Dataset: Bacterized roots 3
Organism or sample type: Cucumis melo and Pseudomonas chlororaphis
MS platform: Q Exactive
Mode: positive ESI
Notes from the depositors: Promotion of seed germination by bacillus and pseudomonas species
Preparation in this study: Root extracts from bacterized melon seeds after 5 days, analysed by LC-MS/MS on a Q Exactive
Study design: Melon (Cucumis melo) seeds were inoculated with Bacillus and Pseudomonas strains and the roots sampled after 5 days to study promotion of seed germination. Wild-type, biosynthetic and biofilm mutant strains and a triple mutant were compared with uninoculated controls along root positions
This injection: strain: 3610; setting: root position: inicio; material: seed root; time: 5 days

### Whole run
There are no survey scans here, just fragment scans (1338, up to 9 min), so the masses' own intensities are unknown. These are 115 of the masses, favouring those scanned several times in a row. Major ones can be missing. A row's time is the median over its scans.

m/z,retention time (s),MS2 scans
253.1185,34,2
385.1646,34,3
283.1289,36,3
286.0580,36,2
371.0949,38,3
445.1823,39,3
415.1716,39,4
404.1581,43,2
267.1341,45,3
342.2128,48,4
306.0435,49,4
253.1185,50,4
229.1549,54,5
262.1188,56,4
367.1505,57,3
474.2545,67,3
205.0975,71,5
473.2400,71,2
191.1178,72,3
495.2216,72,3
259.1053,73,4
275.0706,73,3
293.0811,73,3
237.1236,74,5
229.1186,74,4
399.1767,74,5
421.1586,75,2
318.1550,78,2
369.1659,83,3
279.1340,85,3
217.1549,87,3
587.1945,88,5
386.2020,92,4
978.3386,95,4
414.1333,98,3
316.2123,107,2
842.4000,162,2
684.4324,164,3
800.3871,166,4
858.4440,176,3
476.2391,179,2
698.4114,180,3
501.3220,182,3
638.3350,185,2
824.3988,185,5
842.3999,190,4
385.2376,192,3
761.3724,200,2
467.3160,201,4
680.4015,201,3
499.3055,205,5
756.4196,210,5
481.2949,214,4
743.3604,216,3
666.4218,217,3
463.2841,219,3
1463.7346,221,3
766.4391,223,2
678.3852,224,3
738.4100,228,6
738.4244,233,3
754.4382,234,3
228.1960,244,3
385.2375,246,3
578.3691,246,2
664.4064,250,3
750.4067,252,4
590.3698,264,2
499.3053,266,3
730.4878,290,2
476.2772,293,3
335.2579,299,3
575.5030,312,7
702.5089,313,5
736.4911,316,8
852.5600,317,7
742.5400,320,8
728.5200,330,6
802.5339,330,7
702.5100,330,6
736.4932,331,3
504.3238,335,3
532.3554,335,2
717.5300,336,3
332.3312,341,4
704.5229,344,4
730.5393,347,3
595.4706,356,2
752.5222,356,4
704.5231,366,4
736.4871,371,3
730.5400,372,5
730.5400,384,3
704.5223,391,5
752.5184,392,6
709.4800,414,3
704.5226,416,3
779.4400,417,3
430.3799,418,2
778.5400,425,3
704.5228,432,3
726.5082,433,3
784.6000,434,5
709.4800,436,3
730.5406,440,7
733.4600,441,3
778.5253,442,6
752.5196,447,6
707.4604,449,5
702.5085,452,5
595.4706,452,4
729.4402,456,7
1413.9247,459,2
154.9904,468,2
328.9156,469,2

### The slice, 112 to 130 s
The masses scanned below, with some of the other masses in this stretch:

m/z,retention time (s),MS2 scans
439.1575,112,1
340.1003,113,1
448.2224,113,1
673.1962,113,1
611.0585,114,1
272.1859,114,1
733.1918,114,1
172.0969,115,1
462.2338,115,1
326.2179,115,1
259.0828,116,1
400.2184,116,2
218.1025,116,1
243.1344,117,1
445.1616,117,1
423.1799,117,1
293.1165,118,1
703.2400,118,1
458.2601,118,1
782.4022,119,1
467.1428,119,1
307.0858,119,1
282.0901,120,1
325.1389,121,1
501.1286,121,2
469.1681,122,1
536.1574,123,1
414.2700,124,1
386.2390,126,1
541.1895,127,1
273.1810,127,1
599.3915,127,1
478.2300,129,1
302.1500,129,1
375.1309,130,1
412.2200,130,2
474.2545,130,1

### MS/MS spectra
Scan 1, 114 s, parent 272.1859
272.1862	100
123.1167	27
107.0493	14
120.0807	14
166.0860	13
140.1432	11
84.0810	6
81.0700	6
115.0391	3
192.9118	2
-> Ion C14H26NO4+, likely [M+H]+ of C14H25NO4; structure open.
Fragment ions: 272.1862 C14H26NO4+ (precursor); 140.1432 C9H18N+; 123.1167 C9H15+; 120.0807 C8H10N+; 115.0391 C5H7O3+; 107.0493 C7H7O+; 84.0810 C5H10N+; 81.0700 C6H9+
Structure candidates for C14H25NO4 [M+H]+, most likely first: 42% CC1(C)CC(OC(=O)CCCC(=O)O)CC(C)(C)N1; 20% COC(=O)CCC(=O)OC1CC(C)(C)NC(C)(C)C1; 4% CC(CC(=O)OC1CC(C)(C)NC(C)(C)C1)C(=O)O; 34% not listed

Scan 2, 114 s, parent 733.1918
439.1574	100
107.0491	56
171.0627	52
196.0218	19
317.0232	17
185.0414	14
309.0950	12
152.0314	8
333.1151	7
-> Candidate ion formulas, none certain: C27H38N2NaO20+, score 0.08. Small ions: 107.0491 C7H7O+.

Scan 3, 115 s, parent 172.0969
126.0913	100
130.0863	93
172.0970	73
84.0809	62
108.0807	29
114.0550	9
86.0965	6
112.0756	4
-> Ion formula C8H14NO3+; adduct and structure open. May be an in-source fragment.
Fragment ions: 172.0970 C8H14NO3+ (precursor); 130.0863 C6H12NO2+; 126.0913 C7H12NO+; 114.0550 C5H8NO2+; 112.0756 C6H10NO+; 108.0807 C7H10N+; 86.0965 C5H12N+; 84.0809 C5H10N+

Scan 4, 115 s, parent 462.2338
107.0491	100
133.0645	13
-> Best ion formula, uncertain: C21H36NO10+.
Fragment ions: 133.0645 C9H9O+; 107.0491 C7H7O+

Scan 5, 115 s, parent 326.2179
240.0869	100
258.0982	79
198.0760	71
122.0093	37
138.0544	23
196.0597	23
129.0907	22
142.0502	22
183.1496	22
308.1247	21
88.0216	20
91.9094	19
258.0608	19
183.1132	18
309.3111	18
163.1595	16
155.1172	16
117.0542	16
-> Small ions: 117.0542 C5H9O3+.

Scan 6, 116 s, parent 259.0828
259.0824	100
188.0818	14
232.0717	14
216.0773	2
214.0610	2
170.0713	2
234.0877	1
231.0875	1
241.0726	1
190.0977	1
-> Ion formula C12H11N4O3+; adduct and structure open.
Fragment ions: 259.0824 C12H11N4O3+ (precursor); 241.0726 C12H9N4O2+; 232.0717 C11H10N3O3+; 231.0875 C11H11N4O2+; 216.0773 C11H10N3O2+; 214.0610 C11H8N3O2+; 188.0818 C10H10N3O+; 170.0713 C10H8N3+

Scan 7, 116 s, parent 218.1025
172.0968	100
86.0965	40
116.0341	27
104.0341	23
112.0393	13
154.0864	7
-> Ion C9H16NO5+, likely [M+H]+ of C9H15NO5; structure open.
Fragment ions: 172.0968 C8H14NO3+; 154.0864 C8H12NO2+; 116.0341 C4H6NO3+; 112.0393 C5H6NO2+; 104.0341 C3H6NO3+; 86.0965 C5H12N+
Structure candidates for C9H15NO5 [M+H]+, most likely first: 20% 2-[(2-carboxyacetyl)amino]-4-methylpentanoic acid, CC(C)CC(NC(=O)CC(=O)O)C(=O)O (in silico); 80% not listed

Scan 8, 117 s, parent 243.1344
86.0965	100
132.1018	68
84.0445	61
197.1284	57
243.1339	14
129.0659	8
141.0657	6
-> Ion C11H19N2O4+, likely [M+H]+ of C11H18N2O4; structure open. Likely class: Carboxylic acids and derivatives.
Fragment ions: 243.1339 C11H19N2O4+ (precursor); 197.1284 C10H17N2O2+; 141.0657 C6H9N2O2+; 132.1018 C6H14NO2+; 129.0659 C5H9N2O2+; 86.0965 C5H12N+; 84.0445 C4H6NO+
Structure candidates for C11H18N2O4 [M+H]+, most likely first: 7% 3-(5-butan-2-yl-3,6-dioxopiperazin-2-yl)propanoic acid, CCC(C)C1NC(=O)C(CCC(=O)O)NC1=O; 6% PyroglutamylIsoleucine, CCC(C)C(NC(=O)C1CCC(=O)N1)C(=O)O; 5% Pyroglutamylleucine, CC(C)CC(NC(=O)C1CCC(=O)N1)C(=O)O; 82% not listed

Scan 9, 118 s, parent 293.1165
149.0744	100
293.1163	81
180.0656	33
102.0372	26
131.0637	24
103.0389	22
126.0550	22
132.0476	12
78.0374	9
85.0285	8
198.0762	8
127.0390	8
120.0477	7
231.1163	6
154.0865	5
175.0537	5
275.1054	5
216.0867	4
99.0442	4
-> Ion formula C11H21N2O5S+; adduct and structure open.
Fragment ions: 293.1163 C11H21N2O5S+ (precursor); 275.1054 C11H19N2O4S+; 231.1163 C10H19N2O2S+; 216.0867 C9H14NO5+; 198.0762 C9H12NO4+; 180.0656 C9H10NO3+; 175.0537 C6H11N2O2S+; 154.0865 C8H12NO2+; 149.0744 C5H13N2OS+; 132.0476 C5H10NOS+; 131.0637 C5H11N2S+; 127.0390 C6H7O3+; 126.0550 C6H8NO2+; 120.0477 C4H10NOS+; 103.0389 C4H7O3+; 102.0372 C4H8NS+; 99.0442 C5H7O2+; 85.0285 C4H5O2+; 78.0374 C2H8NS+

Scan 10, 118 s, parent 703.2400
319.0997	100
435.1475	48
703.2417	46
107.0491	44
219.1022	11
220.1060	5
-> Ion C29H44NaO18+, likely [M+Na]+ of C29H44O18; structure open.
Fragment ions: 703.2417 C29H44NaO18+ (precursor); 435.1475 C16H28NaO12+; 319.0997 C11H20NaO9+; 219.1022 C13H15O3+; 107.0491 C7H7O+

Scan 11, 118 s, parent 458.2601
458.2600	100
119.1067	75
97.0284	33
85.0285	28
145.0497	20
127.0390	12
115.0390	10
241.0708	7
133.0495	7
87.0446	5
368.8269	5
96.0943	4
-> Ion C19H40NO11+, likely [M+NH4]+ of C19H36O11; structure open.
Fragment ions: 458.2600 C19H40NO11+ (precursor); 241.0708 C11H13O6+; 145.0497 C6H9O4+; 133.0495 C5H9O4+; 127.0390 C6H7O3+; 119.1067 C6H15O2+; 115.0390 C5H7O3+; 97.0284 C5H5O2+; 87.0446 C4H7O2+; 85.0285 C4H5O2+

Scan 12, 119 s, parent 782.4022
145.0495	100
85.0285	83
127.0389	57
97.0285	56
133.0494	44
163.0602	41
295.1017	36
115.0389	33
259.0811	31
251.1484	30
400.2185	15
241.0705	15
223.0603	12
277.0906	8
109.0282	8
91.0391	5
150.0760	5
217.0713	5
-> Ion C32H64NO20+, likely [2M+NH4]+ of C16H30O10; structure open. Another ion of the same compound would help confirm this.
Fragment ions: 400.2185 C16H34NO10+; 295.1017 C11H19O9+; 277.0906 C11H17O8+; 259.0811 C11H15O7+; 251.1484 C11H23O6+; 241.0705 C11H13O6+; 223.0603 C11H11O5+; 217.0713 C9H13O6+; 163.0602 C6H11O5+; 150.0760 C5H12NO4+; 145.0495 C6H9O4+; 133.0494 C5H9O4+; 127.0389 C6H7O3+; 115.0389 C5H7O3+; 109.0282 C6H5O2+; 97.0285 C5H5O2+; 91.0391 C3H7O3+; 85.0285 C4H5O2+

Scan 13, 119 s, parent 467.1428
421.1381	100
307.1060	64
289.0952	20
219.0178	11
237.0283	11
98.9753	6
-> Reads as metal adduct ion.

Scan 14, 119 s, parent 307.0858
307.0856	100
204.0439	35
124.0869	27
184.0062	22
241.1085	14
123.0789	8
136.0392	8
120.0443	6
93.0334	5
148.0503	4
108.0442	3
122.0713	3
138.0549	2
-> [M+H]+ of C13H14N4O3S, probably Cc1cc(C)nc(NS(=O)(=O)c2ccc(NC=O)cc2)n1.
Fragment ions: 307.0856 C13H15N4O3S+ (precursor); 241.1085 C13H13N4O+; 204.0439 C6H10N3O3S+; 184.0062 C7H6NO3S+; 148.0503 C7H6N3O+; 138.0549 C7H8NO2+; 136.0392 C7H6NO2+; 124.0869 C6H10N3+; 123.0789 C6H9N3+•; 122.0713 C6H8N3+; 120.0443 C7H6NO+; 108.0442 C6H6NO+; 93.0334 C6H5O+
Structure candidates for C13H14N4O3S [M+H]+, most likely first: 73% Cc1cc(C)nc(NS(=O)(=O)c2ccc(NC=O)cc2)n1; 27% not listed

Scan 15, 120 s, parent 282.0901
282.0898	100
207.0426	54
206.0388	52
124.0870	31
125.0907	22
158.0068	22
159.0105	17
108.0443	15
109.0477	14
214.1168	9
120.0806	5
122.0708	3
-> Small ions: 124.0870 C6H10N3+, 122.0708 C6H8N3+, 120.0806 C8H10N+, 108.0443 C6H6NO+.

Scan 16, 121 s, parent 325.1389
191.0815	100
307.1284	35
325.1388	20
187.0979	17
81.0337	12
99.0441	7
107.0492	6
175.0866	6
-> [M+H]+ of C15H20N2O6; best candidate, uncertain: Quinoxalinedione + 2Methyl +, Cc1cc2[nH]c(=O)c(=O)n(CC(O)C(O)C(O)CO)c2cc1C. This scan alone may not settle the call.
Fragment ions: 325.1388 C15H21N2O6+ (precursor); 307.1284 C15H19N2O5+; 191.0815 C10H11N2O2+; 175.0866 C10H11N2O+; 107.0492 C7H7O+; 99.0441 C5H7O2+; 81.0337 C5H5O+
Structure candidates for C15H20N2O6 [M+H]+, most likely first: 57% Quinoxalinedione + 2Methyl +, Cc1cc2[nH]c(=O)c(=O)n(CC(O)C(O)C(O)CO)c2cc1C; 43% not listed

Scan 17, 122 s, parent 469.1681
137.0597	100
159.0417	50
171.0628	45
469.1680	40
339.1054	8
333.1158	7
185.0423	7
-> Likely CCC(C)(O)C(O)C(=O)OCc1ccc(OC2OC(CO)C(O)C(O)C2O)c(OC)c1 or a close isomer (C20H30O11, [M+Na]+).
Fragment ions: 469.1680 C20H30NaO11+ (precursor); 339.1054 C14H20NaO8+; 333.1158 C12H22NaO9+; 185.0423 C6H10NaO5+; 171.0628 C6H12NaO4+; 159.0417 C8H8NaO2+; 137.0597 C8H9O2+
Structure candidates for C20H30O11 [M+Na]+, most likely first: 23% CCC(C)(O)C(O)C(=O)OCc1ccc(OC2OC(CO)C(O)C(O)C2O)c(OC)c1; 77% not listed

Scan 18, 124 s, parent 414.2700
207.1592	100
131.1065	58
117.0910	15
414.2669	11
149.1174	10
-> Best ion formula, uncertain: C18H40NO9+.
Fragment ions: 414.2669 C18H40NO9+ (precursor); 207.1592 C10H23O4+; 149.1174 C7H17O3+; 131.1065 C7H15O2+; 117.0910 C6H13O2+

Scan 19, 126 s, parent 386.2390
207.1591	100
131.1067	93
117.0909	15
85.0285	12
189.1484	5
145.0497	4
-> Ion C16H36NO9+, likely [M+NH4]+ of C16H32O9; structure open.
Fragment ions: 207.1591 C10H23O4+; 189.1484 C10H21O3+; 145.0497 C6H9O4+; 131.1067 C7H15O2+; 117.0909 C6H13O2+; 85.0285 C4H5O2+

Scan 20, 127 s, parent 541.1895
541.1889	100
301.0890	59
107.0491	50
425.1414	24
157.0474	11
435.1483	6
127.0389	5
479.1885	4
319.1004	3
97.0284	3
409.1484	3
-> Ion C23H34NaO13+, likely [M+Na]+ of C23H34O13; structure open.
Fragment ions: 541.1889 C23H34NaO13+ (precursor); 479.1885 C22H32NaO10+; 425.1414 C18H26NaO10+; 319.1004 C11H20NaO9+; 301.0890 C11H18NaO8+; 157.0474 C5H10NaO4+; 127.0389 C6H7O3+; 107.0491 C7H7O+; 97.0284 C5H5O2+

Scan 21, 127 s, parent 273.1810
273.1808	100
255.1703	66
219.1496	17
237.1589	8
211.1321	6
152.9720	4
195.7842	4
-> Ion formula C13H25N2O4+; adduct and structure open.
Fragment ions: 273.1808 C13H25N2O4+ (precursor); 255.1703 C13H23N2O3+; 237.1589 C13H21N2O2+; 219.1496 C13H19N2O+; 211.1321 C12H19O3+

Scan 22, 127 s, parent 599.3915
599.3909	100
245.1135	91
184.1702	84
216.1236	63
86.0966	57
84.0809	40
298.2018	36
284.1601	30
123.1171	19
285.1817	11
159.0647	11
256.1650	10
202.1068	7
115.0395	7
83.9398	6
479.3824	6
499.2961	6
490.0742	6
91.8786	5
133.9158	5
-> Small ions: 123.1171 C9H15+, 115.0395 C5H7O3+, 86.0966 C5H12N+, 84.0809 C5H10N+. Commonly read as 86.0966 (leucine or isoleucine immonium), 84.0809 (lysine or pipecolate immonium), though other structures fit.

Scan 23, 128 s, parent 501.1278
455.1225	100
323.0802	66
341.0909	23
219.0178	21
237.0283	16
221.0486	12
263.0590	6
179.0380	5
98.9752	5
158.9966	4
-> Candidate ion formulas, none certain: C19H25N4O10S+, score 0.11. Losses from the precursor: CH2O2 to 455.1225.

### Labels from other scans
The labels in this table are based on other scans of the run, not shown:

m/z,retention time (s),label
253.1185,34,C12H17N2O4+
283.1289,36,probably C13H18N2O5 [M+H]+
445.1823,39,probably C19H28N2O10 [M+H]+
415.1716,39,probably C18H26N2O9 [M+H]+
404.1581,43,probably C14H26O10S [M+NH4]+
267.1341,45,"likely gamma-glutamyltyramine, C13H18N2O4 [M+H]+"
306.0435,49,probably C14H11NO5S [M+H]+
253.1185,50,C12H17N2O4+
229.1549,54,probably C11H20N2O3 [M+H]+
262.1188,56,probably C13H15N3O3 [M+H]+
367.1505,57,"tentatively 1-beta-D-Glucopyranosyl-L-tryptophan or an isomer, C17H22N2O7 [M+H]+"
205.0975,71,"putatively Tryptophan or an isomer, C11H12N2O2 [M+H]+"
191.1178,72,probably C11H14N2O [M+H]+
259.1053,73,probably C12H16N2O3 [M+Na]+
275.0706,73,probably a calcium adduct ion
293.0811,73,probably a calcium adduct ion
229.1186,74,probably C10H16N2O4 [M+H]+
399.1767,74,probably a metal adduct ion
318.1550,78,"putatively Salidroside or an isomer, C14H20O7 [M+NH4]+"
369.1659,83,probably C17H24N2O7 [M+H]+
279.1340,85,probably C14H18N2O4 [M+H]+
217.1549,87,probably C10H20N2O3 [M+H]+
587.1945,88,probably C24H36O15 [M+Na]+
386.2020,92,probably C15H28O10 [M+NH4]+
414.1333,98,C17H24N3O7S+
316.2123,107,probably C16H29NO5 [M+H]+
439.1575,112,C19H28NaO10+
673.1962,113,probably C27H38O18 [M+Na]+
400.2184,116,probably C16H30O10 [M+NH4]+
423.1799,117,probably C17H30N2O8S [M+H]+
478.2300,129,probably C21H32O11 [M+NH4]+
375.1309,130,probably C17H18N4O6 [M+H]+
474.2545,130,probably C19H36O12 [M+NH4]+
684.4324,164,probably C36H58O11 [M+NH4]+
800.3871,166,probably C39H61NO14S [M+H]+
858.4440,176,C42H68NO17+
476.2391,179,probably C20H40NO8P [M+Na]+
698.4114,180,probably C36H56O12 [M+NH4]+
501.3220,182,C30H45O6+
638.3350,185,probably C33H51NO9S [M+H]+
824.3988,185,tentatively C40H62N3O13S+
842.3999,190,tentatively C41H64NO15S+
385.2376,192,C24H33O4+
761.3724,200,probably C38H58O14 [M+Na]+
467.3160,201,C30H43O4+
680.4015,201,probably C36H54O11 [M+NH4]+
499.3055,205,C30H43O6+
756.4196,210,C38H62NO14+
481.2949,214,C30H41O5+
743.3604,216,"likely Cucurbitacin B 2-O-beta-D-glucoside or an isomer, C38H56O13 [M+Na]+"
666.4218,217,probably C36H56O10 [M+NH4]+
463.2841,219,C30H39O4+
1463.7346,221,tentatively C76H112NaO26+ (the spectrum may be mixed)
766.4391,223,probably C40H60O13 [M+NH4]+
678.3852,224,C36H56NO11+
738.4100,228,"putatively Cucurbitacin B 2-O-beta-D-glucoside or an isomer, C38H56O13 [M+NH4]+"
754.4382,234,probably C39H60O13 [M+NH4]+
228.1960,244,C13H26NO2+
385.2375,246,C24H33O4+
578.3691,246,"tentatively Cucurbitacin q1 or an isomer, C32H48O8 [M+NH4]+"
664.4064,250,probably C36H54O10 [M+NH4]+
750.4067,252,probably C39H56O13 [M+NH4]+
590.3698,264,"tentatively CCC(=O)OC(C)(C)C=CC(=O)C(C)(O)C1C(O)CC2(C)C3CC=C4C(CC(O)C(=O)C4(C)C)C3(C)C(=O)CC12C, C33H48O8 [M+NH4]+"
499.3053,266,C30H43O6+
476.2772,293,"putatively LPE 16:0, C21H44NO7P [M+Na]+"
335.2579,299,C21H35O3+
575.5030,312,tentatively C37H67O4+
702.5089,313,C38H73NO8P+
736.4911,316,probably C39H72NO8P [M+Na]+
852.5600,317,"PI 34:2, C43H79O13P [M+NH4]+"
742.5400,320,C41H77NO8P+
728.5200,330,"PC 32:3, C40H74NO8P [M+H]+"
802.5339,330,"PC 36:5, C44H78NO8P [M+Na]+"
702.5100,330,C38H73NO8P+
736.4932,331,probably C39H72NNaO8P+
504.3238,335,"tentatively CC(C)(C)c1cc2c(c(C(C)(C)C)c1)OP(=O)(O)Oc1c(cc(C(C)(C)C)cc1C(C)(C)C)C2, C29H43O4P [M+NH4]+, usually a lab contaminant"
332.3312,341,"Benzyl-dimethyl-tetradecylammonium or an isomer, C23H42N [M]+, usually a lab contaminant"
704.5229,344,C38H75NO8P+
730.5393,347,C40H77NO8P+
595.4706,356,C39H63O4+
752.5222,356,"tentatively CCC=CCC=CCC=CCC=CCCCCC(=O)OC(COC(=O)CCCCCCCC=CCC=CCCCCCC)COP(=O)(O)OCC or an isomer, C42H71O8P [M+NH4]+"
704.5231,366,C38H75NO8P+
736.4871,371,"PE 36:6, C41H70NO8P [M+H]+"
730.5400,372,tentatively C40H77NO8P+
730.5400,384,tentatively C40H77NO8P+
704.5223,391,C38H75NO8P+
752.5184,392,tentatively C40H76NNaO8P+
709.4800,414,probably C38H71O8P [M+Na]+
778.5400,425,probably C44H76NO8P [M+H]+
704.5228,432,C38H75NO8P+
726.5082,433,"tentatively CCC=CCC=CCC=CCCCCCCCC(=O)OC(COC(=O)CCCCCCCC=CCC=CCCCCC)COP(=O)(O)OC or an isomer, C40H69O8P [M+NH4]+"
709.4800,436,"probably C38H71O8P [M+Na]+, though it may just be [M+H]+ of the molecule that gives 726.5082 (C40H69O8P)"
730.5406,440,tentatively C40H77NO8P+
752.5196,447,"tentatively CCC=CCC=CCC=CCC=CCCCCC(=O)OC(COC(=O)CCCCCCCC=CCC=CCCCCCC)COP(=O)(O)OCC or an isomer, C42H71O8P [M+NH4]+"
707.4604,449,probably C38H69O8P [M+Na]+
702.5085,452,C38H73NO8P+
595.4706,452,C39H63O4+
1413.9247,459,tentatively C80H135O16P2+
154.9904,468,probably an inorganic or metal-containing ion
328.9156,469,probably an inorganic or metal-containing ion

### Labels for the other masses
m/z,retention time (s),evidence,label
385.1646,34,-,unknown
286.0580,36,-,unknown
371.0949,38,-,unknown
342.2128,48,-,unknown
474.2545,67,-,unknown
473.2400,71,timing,probably [2M+H]+ of the molecule that gives 259.1053 (C12H16N2O3)
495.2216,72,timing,probably [2M+Na]+ of the molecule that gives 259.1053 (C12H16N2O3)
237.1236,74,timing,probably [M+H]+ of the molecule that gives 259.1053 (C12H16N2O3)
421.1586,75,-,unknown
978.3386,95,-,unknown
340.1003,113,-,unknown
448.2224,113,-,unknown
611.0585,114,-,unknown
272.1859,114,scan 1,probably C14H25NO4 [M+H]+
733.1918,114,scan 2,unknown
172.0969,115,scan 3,C8H14NO3+
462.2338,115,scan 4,tentatively C21H36NO10+
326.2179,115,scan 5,unknown
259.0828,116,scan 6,C12H11N4O3+
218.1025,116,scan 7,probably C9H15NO5 [M+H]+
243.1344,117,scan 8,probably C11H18N2O4 [M+H]+
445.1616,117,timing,probably [M+Na]+ of the molecule that gives 423.1799 (C17H30N2O8S)
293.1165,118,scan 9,C11H21N2O5S+
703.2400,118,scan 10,probably C29H44O18 [M+Na]+
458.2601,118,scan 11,probably C19H36O11 [M+NH4]+
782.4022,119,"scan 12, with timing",probably [2M+NH4]+ of the molecule that gives 400.2184 (C16H30O10)
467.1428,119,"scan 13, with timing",probably [M+2Na-H]+ of the molecule that gives 423.1799 (C17H30N2O8S)
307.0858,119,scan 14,"likely Cc1cc(C)nc(NS(=O)(=O)c2ccc(NC=O)cc2)n1, C13H14N4O3S [M+H]+"
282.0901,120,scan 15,unknown
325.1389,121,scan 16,"tentatively Quinoxalinedione + 2Methyl +, C15H20N2O6 [M+H]+"
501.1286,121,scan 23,unknown
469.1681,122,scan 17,"likely CCC(C)(O)C(O)C(=O)OCc1ccc(OC2OC(CO)C(O)C(O)C2O)c(OC)c1 or an isomer, C20H30O11 [M+Na]+"
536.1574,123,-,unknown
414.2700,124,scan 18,tentatively C18H40NO9+
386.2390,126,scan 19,probably C16H32O9 [M+NH4]+
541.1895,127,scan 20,probably C23H34O13 [M+Na]+
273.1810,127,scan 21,C13H25N2O4+
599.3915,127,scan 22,unknown
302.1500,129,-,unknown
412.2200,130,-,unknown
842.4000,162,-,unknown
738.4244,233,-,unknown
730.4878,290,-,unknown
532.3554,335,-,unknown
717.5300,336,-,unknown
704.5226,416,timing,probably [M+NH4]+ of the molecule that gives 709.4800 (C38H71O8P)
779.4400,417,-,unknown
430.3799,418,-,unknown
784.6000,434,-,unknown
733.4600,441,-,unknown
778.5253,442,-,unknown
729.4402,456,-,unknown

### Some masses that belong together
- At 73 s, 4 masses probably come from one molecule, C12H16N2O3: 259.1053 [M+Na]+, 237.1236 [M+H]+, 473.2400 [2M+H]+ and 495.2216 [2M+Na]+.
- At 116 s, 2 masses probably come from one molecule, C16H30O10: 400.2184 [M+NH4]+ and 782.4022 [2M+NH4]+.
- At 117 s, 3 masses probably come from one molecule, C17H30N2O8S: 423.1799 [M+H]+, 445.1616 [M+Na]+ and 467.1428 [M+2Na-H]+.
- At 414 s, 2 masses probably come from one molecule, C38H71O8P: 709.4800 [M+Na]+ and 704.5226 [M+NH4]+.